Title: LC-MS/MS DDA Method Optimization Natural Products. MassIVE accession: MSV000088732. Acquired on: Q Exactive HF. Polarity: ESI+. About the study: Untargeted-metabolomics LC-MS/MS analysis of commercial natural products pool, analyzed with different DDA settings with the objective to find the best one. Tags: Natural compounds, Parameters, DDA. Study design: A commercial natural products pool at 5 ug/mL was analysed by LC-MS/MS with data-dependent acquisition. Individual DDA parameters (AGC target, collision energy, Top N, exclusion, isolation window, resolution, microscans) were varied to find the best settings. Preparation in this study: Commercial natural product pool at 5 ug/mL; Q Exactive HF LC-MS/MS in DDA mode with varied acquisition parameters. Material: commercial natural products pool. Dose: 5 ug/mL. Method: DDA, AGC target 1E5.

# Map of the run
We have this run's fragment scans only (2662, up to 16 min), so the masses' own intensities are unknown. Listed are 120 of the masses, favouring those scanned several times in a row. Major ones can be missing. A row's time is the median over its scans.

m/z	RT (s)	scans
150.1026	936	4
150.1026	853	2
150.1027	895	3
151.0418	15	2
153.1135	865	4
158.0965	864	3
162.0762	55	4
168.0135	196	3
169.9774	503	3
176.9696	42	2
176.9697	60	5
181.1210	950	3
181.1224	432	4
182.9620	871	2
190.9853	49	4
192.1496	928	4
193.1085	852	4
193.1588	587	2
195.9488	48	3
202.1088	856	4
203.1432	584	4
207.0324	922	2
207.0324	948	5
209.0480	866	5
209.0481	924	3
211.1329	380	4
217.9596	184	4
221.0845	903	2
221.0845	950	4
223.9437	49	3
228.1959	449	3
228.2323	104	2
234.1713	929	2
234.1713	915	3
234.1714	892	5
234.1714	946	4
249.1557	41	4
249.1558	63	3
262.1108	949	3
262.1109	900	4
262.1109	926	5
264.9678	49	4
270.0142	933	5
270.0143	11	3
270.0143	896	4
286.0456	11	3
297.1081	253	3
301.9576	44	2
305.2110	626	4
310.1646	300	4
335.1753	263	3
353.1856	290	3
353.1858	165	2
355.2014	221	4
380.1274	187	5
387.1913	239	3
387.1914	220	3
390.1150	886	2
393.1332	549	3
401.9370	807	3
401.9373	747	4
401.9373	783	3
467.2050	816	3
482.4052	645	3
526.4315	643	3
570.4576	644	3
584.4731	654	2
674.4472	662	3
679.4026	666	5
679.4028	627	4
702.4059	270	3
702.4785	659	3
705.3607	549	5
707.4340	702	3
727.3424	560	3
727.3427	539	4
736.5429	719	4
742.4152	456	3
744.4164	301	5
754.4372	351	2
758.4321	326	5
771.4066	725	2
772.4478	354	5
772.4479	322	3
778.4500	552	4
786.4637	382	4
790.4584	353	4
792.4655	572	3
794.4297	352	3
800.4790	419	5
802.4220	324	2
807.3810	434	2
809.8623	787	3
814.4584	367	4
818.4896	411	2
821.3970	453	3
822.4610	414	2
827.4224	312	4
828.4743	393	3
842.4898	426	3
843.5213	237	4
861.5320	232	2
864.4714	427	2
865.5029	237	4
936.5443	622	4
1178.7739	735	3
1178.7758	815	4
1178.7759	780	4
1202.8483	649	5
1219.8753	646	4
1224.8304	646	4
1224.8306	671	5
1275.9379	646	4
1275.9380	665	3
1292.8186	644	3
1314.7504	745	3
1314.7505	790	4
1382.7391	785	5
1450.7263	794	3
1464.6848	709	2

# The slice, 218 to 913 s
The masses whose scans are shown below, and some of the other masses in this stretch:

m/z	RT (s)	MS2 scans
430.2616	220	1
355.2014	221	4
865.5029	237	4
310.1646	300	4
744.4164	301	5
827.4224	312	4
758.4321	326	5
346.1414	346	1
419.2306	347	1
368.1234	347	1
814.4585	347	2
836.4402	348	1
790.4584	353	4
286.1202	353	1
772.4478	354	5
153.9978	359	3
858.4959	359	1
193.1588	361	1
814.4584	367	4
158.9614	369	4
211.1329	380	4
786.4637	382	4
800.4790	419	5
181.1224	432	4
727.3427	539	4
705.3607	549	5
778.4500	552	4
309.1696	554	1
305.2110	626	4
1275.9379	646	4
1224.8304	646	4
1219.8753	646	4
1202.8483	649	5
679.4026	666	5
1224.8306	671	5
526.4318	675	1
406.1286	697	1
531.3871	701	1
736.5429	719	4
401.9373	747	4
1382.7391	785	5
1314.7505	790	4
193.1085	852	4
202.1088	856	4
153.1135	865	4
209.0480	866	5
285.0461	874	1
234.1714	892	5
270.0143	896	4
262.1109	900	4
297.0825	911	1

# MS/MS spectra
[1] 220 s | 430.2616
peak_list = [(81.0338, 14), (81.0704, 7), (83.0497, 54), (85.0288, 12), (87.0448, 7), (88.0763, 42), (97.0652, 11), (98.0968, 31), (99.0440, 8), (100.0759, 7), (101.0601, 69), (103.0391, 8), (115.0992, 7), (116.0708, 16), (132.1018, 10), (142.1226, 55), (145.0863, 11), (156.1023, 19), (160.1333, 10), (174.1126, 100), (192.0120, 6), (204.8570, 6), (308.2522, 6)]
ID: Fragments with one fitting formula: 174.1126 C8H16NO3+, 160.1333 C8H18NO2+, 156.1023 C8H14NO2+, 145.0863 C7H13O3+, 142.1226 C8H16NO+, 132.1018 C6H14NO2+, 116.0708 C5H10NO2+, 103.0391 C4H7O3+, 101.0601 C5H9O2+, 100.0759 C5H10NO+, 99.0440 C5H7O2+, 98.0968 C6H12N+, 97.0652 C6H9O+, 88.0763 C4H10NO+, 85.0288 C4H5O2+, 83.0497 C5H7O+, 81.0704 C6H9+, 81.0338 C5H5O+. Formula candidates: C22H40NO5S+, score 0.49. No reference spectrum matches.

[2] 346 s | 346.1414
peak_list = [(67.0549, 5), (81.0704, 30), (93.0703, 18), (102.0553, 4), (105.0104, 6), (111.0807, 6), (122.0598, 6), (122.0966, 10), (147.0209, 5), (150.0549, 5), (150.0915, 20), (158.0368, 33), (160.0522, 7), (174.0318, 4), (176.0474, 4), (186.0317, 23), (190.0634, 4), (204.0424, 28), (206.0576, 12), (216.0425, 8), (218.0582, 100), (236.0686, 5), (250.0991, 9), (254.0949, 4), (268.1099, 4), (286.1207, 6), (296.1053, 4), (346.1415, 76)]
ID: Tentatively COC(=O)C1(C(O)C2C=CCCC2)NC(=O)C(CCCl)C1(C)O or a related isomer (C16H24ClNO5, [M+H]+). Estimated probability 0.52. Likely class: Carboxylic acids and derivatives.
Peaks:
m/z 67.0549 C5H7+
m/z 81.0704 C6H9+
m/z 93.0703 C7H9+
m/z 102.0553 C4H8NO2+
m/z 105.0104 C4H6ClO+
m/z 111.0807 C7H11O+
m/z 122.0598 C7H8NO+
m/z 122.0966 C8H12N+
m/z 147.0209 C6H8ClO2+
m/z 150.0549 C8H8NO2+
m/z 150.0915 C9H12NO+
m/z 158.0368 C7H9ClNO+
m/z 160.0522 C7H11ClNO+
m/z 174.0318 C7H9ClNO2+
m/z 186.0317 C8H9ClNO2+
m/z 204.0424 C8H11ClNO3+
m/z 206.0576 C8H13ClNO3+
m/z 216.0425 C9H11ClNO3+
m/z 218.0582 C9H13ClNO3+
m/z 236.0686 C9H15ClNO4+
m/z 250.0991 C14H17ClNO+
m/z 268.1099 C14H19ClNO2+ (C2H6O3 lost)
m/z 286.1207 C14H21ClNO3+ (C2H4O2 lost)
m/z 296.1053 C15H19ClNO3+
m/z 346.1415 C16H25ClNO5+ (precursor)
Ranked candidates for C16H24ClNO5 [M+H]+:
COC(=O)C1(C(O)C2C=CCCC2)NC(=O)C(CCCl)C1(C)O (0.42)
something else (0.58)

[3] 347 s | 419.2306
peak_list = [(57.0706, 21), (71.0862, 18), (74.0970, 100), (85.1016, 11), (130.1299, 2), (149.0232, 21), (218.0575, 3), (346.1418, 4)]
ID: Fragments with one fitting formula: 149.0232 C8H5O3+, 85.1016 C6H13+, 74.0970 C4H12N+. Possible markers: 149.0232 (phthalate). Formula candidates: C24H32N2NaO3+, score 0.09. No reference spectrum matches.

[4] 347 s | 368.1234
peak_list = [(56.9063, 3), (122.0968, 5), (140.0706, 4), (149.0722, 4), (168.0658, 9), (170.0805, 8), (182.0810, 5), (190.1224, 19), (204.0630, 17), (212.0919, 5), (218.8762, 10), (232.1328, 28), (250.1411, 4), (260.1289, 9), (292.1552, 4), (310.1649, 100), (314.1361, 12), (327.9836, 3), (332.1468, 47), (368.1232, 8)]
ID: Comes out with scan 2, and together they fit one molecule, C16H24ClNO5, as [M+H]+ there and [M+Na]+ here. So this ion is probably C16H24ClNNaO5+.
Peaks:
m/z 122.0968 C8H12N+
m/z 149.0722 C7H14ClO+
m/z 168.0658 C8H10NO3+
m/z 182.0810 C9H12NO3+
m/z 190.1224 C12H16NO+
m/z 204.0630 C9H11NNaO3+
m/z 212.0919 C10H14NO4+
m/z 232.1328 C14H18NO2+
m/z 260.1289 C15H18NO3+
m/z 292.1552 C16H22NO4+
m/z 310.1649 C16H24NO5+ (ClNa lost)
m/z 332.1468 C16H23NNaO5+ (HCl lost)
m/z 368.1232 C16H24ClNNaO5+ (precursor)
Ranked candidates for C16H24ClNO5 [M+Na]+:
COC(=O)C1(C(O)C2C=CCCC2)NC(=O)C(CCCl)C1(C)O (0.24)
something else (0.76)

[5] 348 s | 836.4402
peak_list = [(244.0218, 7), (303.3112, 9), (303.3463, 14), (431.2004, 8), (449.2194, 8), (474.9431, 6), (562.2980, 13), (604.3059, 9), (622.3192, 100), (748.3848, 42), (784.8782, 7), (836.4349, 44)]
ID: Ion C41H67NNaO15+, likely [M+Na]+ of C41H67NO15; structure open. Estimated probability 0.82. Likely class: Carboxylic acids and derivatives.
Peaks:
m/z 244.0218 C10H7NNaO5+
m/z 562.2980 C28H45NNaO9+
m/z 622.3192 C30H49NNaO11+
m/z 836.4349 C41H67NNaO15+ (precursor)
Ranked candidates for C41H67NO15 [M+Na]+:
CCCC(=O)OC1(C)CC(OC2C(C)OC(OC3C(CC=O)CC(C)C(O)C=CC=CCC(C)OC(=O)CC(OC(C)=O)C3OC)C(O)C2N(C)C)OC(C)C1O (0.05)
Leucomycin V, 3-acetate 4B-butanoate, CCCC(=O)OC1C(C)OC(OC2C(C)OC(OC3C(CC=O)CC(C)C(O)C=CC=CCC(C)OC(=O)CC(OC(C)=O)C3OC)C(O)C2N(C)C)CC1(C)O (0.05)
CCCC(=O)OC1C(C)OC(OC2C(C)OC(OC3C(CC=O)CC(C)C(OC(C)=O)C=CC=CCC(C)OC(=O)CC(O)C3OC)C(O)C2N(C)C)CC1(C)O (0.03)
something else (0.87)

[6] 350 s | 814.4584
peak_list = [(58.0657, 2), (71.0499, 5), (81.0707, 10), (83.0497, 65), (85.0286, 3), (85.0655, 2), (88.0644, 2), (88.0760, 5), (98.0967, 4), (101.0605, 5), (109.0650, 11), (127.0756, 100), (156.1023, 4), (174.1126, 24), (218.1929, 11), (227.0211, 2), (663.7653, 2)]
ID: Elutes with scan 5, and the two masses fit one molecule, C41H67NO15, as [M+Na]+ there and [M+H]+ here. midecamycin, C41H67NO15, [M+H]+, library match (level 2). SMILES CCC(=O)OC1CC(=O)OC(C)CC=CC=CC(O)C(C)CC(CC=O)C(OC2OC(C)C(OC3CC(C)(O)C(OC(=O)CC)C(C)O3)C(N(C)C)C2O)C1OC. Belongs to Organic oxygen compounds / Organooxygen compounds.
Peaks:
m/z 71.0499 C4H7O+
m/z 81.0707 C6H9+
m/z 83.0497 C5H7O+
m/z 85.0286 C4H5O2+
m/z 85.0655 C5H9O+
m/z 88.0760 C4H10NO+
m/z 98.0967 C6H12N+
m/z 109.0650 C7H9O+
m/z 127.0756 C7H11O2+
m/z 156.1023 C8H14NO2+
m/z 174.1126 C8H16NO3+

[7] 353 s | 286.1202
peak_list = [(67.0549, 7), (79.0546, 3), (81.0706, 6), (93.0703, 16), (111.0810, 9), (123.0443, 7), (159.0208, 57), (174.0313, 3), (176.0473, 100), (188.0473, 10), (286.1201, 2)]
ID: Formula candidates: C13H21NO4P+, score 0.74. Assuming C13H21NO4P+: fragments: 188.0473 C7H11NO3P+, 176.0473 C6H11NO3P+, 159.0208 C6H8O3P+, 111.0810 C7H11O+, 93.0703 C7H9+, 81.0706 C6H9+, 67.0549 C5H7+. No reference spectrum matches.

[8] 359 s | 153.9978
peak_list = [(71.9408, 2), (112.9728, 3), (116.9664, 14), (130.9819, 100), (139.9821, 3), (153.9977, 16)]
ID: Reads as inorganic or metal-containing ion. Estimated probability 0.80.

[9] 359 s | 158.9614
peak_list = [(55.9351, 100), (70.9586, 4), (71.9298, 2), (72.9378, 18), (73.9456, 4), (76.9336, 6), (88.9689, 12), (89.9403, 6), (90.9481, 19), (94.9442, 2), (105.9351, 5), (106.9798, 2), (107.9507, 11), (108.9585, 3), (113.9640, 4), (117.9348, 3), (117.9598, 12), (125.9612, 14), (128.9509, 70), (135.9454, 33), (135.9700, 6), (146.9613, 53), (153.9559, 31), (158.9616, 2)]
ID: Reads as salt cluster ion. Estimated probability 0.80.

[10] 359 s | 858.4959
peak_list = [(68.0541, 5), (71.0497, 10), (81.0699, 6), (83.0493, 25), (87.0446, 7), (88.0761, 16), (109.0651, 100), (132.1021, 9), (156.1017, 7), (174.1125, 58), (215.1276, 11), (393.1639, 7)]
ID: Fragments with one fitting formula: 174.1125 C8H16NO3+, 156.1017 C8H14NO2+, 132.1021 C6H14NO2+, 109.0651 C7H9O+, 88.0761 C4H10NO+, 87.0446 C4H7O2+, 83.0493 C5H7O+, 81.0699 C6H9+, 71.0497 C4H7O+. Formula: undetermined. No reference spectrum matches.

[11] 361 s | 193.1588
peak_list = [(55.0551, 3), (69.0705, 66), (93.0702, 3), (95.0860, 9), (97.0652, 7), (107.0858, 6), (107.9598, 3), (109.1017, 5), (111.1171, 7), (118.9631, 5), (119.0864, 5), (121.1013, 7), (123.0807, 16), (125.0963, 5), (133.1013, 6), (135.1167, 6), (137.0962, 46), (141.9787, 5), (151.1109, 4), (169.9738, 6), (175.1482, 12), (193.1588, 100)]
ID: [M+H]+ of C13H20O; best candidate, uncertain: Ionone, CC(=O)C=CC1C(C)=CCCC1(C)C. Estimated probability 0.56.
Peaks:
m/z 55.0551 C4H7+
m/z 69.0705 C5H9+
m/z 93.0702 C7H9+
m/z 95.0860 C7H11+ (C6H10O lost)
m/z 97.0652 C6H9O+ (C7H12 lost)
m/z 107.0858 C8H11+ (C5H10O lost)
m/z 109.1017 C8H13+ (C5H8O lost)
m/z 111.1171 C8H15+ (C5H6O lost)
m/z 119.0864 C9H11+ (C4H10O lost)
m/z 121.1013 C9H13+ (C4H8O lost)
m/z 123.0807 C8H11O+ (C5H10 lost)
m/z 125.0963 C8H13O+ (C5H8 lost)
m/z 133.1013 C10H13+ (C3H8O lost)
m/z 135.1167 C10H15+ (C3H6O lost)
m/z 137.0962 C9H13O+ (C4H8 lost)
m/z 175.1482 C13H19+ (H2O lost)
m/z 193.1588 C13H21O+ (precursor)
Ranked candidates for C13H20O [M+H]+:
Ionone, CC(=O)C=CC1C(C)=CCCC1(C)C (0.56)
Cycloionone, CC1=CC=C2C(C)(C)CCCC2(C)O1 (0.06)
something else (0.38)

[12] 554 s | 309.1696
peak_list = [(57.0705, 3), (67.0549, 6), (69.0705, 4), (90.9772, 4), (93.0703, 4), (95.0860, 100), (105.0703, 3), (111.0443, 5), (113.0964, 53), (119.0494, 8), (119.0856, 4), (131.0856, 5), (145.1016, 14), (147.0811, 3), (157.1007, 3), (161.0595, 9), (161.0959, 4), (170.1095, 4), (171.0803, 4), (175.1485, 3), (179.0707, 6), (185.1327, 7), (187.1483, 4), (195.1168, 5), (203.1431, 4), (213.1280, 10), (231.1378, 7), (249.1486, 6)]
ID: Ion C17H25O5+, likely [M+H]+ of C17H24O5; structure open. Estimated probability 0.77.
Peaks:
m/z 67.0549 C5H7+
m/z 93.0703 C7H9+
m/z 95.0860 C7H11+
m/z 111.0443 C6H7O2+
m/z 113.0964 C7H13O+
m/z 119.0494 C8H7O+
m/z 131.0856 C10H11+
m/z 145.1016 C11H13+
m/z 161.0595 C10H9O2+
m/z 161.0959 C11H13O+
m/z 179.0707 C10H11O3+
m/z 185.1327 C14H17+
m/z 187.1483 C14H19+
m/z 195.1168 C15H15+
m/z 213.1280 C15H17O+
m/z 231.1378 C15H19O2+ (C2H6O3 lost)
m/z 249.1486 C15H21O3+ (C2H4O2 lost)

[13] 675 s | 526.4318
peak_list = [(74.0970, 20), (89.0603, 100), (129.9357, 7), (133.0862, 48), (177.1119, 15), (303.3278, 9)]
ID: Ion formula probably C27H60NO8+. Estimated probability 0.62. Likely class: Organooxygen compounds.

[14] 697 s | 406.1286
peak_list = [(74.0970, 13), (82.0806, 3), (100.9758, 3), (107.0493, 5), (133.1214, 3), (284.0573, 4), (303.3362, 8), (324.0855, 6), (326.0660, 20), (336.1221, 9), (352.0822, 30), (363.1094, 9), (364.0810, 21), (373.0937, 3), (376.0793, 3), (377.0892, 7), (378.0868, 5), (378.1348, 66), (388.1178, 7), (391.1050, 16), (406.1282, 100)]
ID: Ion formula probably C23H20NO6+. Estimated probability 0.81.
Peaks:
m/z 107.0493 C7H7O+
m/z 326.0660 C17H12NO6+ (C6H8 lost)
m/z 352.0822 C19H14NO6+ (C4H6 lost)
m/z 378.1348 C22H20NO5+ (CO lost)
m/z 388.1178 C23H18NO5+ (H2O lost)
m/z 391.1050 C22H17NO6+•
m/z 406.1282 C23H20NO6+ (precursor)

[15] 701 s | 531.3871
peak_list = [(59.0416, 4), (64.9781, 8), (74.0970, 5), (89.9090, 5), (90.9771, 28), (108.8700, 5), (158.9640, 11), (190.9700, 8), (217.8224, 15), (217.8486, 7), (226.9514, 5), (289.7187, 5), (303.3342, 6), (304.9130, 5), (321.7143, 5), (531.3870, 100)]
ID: Ion formula probably C27H56NaO8+. Another ion of the same compound would help confirm this.

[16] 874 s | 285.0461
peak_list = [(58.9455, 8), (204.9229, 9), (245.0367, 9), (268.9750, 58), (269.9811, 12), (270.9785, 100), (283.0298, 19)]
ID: Reads as inorganic or metal-containing ion. Estimated probability 0.80.

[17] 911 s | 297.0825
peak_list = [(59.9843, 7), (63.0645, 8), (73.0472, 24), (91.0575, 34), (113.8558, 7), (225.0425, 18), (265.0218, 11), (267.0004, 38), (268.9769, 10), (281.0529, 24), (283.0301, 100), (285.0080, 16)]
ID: Likely iron adduct ion: FeC10H25O4S+. Estimated probability 0.68.

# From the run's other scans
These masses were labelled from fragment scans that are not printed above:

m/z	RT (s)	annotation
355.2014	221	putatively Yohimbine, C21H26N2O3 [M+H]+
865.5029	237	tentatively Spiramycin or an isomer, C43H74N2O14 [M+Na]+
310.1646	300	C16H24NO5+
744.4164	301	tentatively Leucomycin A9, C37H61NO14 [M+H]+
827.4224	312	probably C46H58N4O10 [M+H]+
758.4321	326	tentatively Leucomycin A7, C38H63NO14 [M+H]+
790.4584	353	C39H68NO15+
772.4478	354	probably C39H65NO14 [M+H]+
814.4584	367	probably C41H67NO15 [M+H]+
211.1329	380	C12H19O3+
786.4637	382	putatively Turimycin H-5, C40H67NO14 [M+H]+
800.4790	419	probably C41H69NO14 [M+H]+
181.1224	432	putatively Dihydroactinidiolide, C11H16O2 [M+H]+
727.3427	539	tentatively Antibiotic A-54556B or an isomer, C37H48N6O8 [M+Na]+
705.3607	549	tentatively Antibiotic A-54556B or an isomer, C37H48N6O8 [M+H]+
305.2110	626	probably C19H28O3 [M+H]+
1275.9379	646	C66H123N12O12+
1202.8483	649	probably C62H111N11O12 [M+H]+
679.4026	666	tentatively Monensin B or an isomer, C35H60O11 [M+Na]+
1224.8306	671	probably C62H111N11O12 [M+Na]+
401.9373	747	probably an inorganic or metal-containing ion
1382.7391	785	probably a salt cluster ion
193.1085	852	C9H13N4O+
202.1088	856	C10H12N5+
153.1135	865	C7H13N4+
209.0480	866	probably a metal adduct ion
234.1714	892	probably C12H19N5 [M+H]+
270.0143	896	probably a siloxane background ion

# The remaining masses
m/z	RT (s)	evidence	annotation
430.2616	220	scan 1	unlabelled
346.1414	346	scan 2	tentatively COC(=O)C1(C(O)C2C=CCCC2)NC(=O)C(CCCl)C1(C)O or an isomer, C16H24ClNO5 [M+H]+
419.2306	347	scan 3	unlabelled
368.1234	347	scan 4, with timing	probably [M+Na]+ of the molecule that gives 346.1414 (tentatively COC(=O)C1(C(O)C2C=CCCC2)NC(=O)C(CCCl)C1(C)O or an isomer)
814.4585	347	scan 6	putatively midecamycin, C41H67NO15 [M+H]+
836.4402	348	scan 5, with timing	probably [M+Na]+ of the molecule that gives 814.4585 (putatively midecamycin)
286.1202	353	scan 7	unlabelled
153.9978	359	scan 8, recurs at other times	probably an inorganic or metal-containing ion (perhaps background, or a peak's tail)
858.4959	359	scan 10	unlabelled
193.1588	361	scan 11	tentatively Ionone, C13H20O [M+H]+
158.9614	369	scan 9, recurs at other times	probably a salt cluster ion (perhaps background, or a peak's tail)
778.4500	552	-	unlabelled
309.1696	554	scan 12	probably C17H24O5 [M+H]+
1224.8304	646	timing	probably [M+Na]+ of the molecule that gives 1202.8483 (C62H111N11O12)
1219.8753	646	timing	probably [M+NH4]+ of the molecule that gives 1202.8483 (C62H111N11O12)
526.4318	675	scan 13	tentatively C27H60NO8+, in a PEG-type series, so probably a contaminant
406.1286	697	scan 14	tentatively C23H20NO6+
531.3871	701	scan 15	tentatively C27H56NaO8+
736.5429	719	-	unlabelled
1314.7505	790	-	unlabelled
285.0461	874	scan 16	probably an inorganic or metal-containing ion
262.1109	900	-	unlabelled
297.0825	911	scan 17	probably an iron adduct ion

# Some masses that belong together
- At 346 s, 2 masses probably come from one molecule, tentatively COC(=O)C1(C(O)C2C=CCCC2)NC(=O)C(CCCl)C1(C)O or an isomer (C16H24ClNO5): 346.1414 [M+H]+ and 368.1234 [M+Na]+.
- At 347 s, 2 masses probably come from one molecule, putatively midecamycin (C41H67NO15): 814.4585 [M+H]+ and 836.4402 [M+Na]+.
- At 649 s, 3 masses probably come from one molecule, C62H111N11O12: 1202.8483 [M+H]+, 1224.8304 [M+Na]+ and 1219.8753 [M+NH4]+.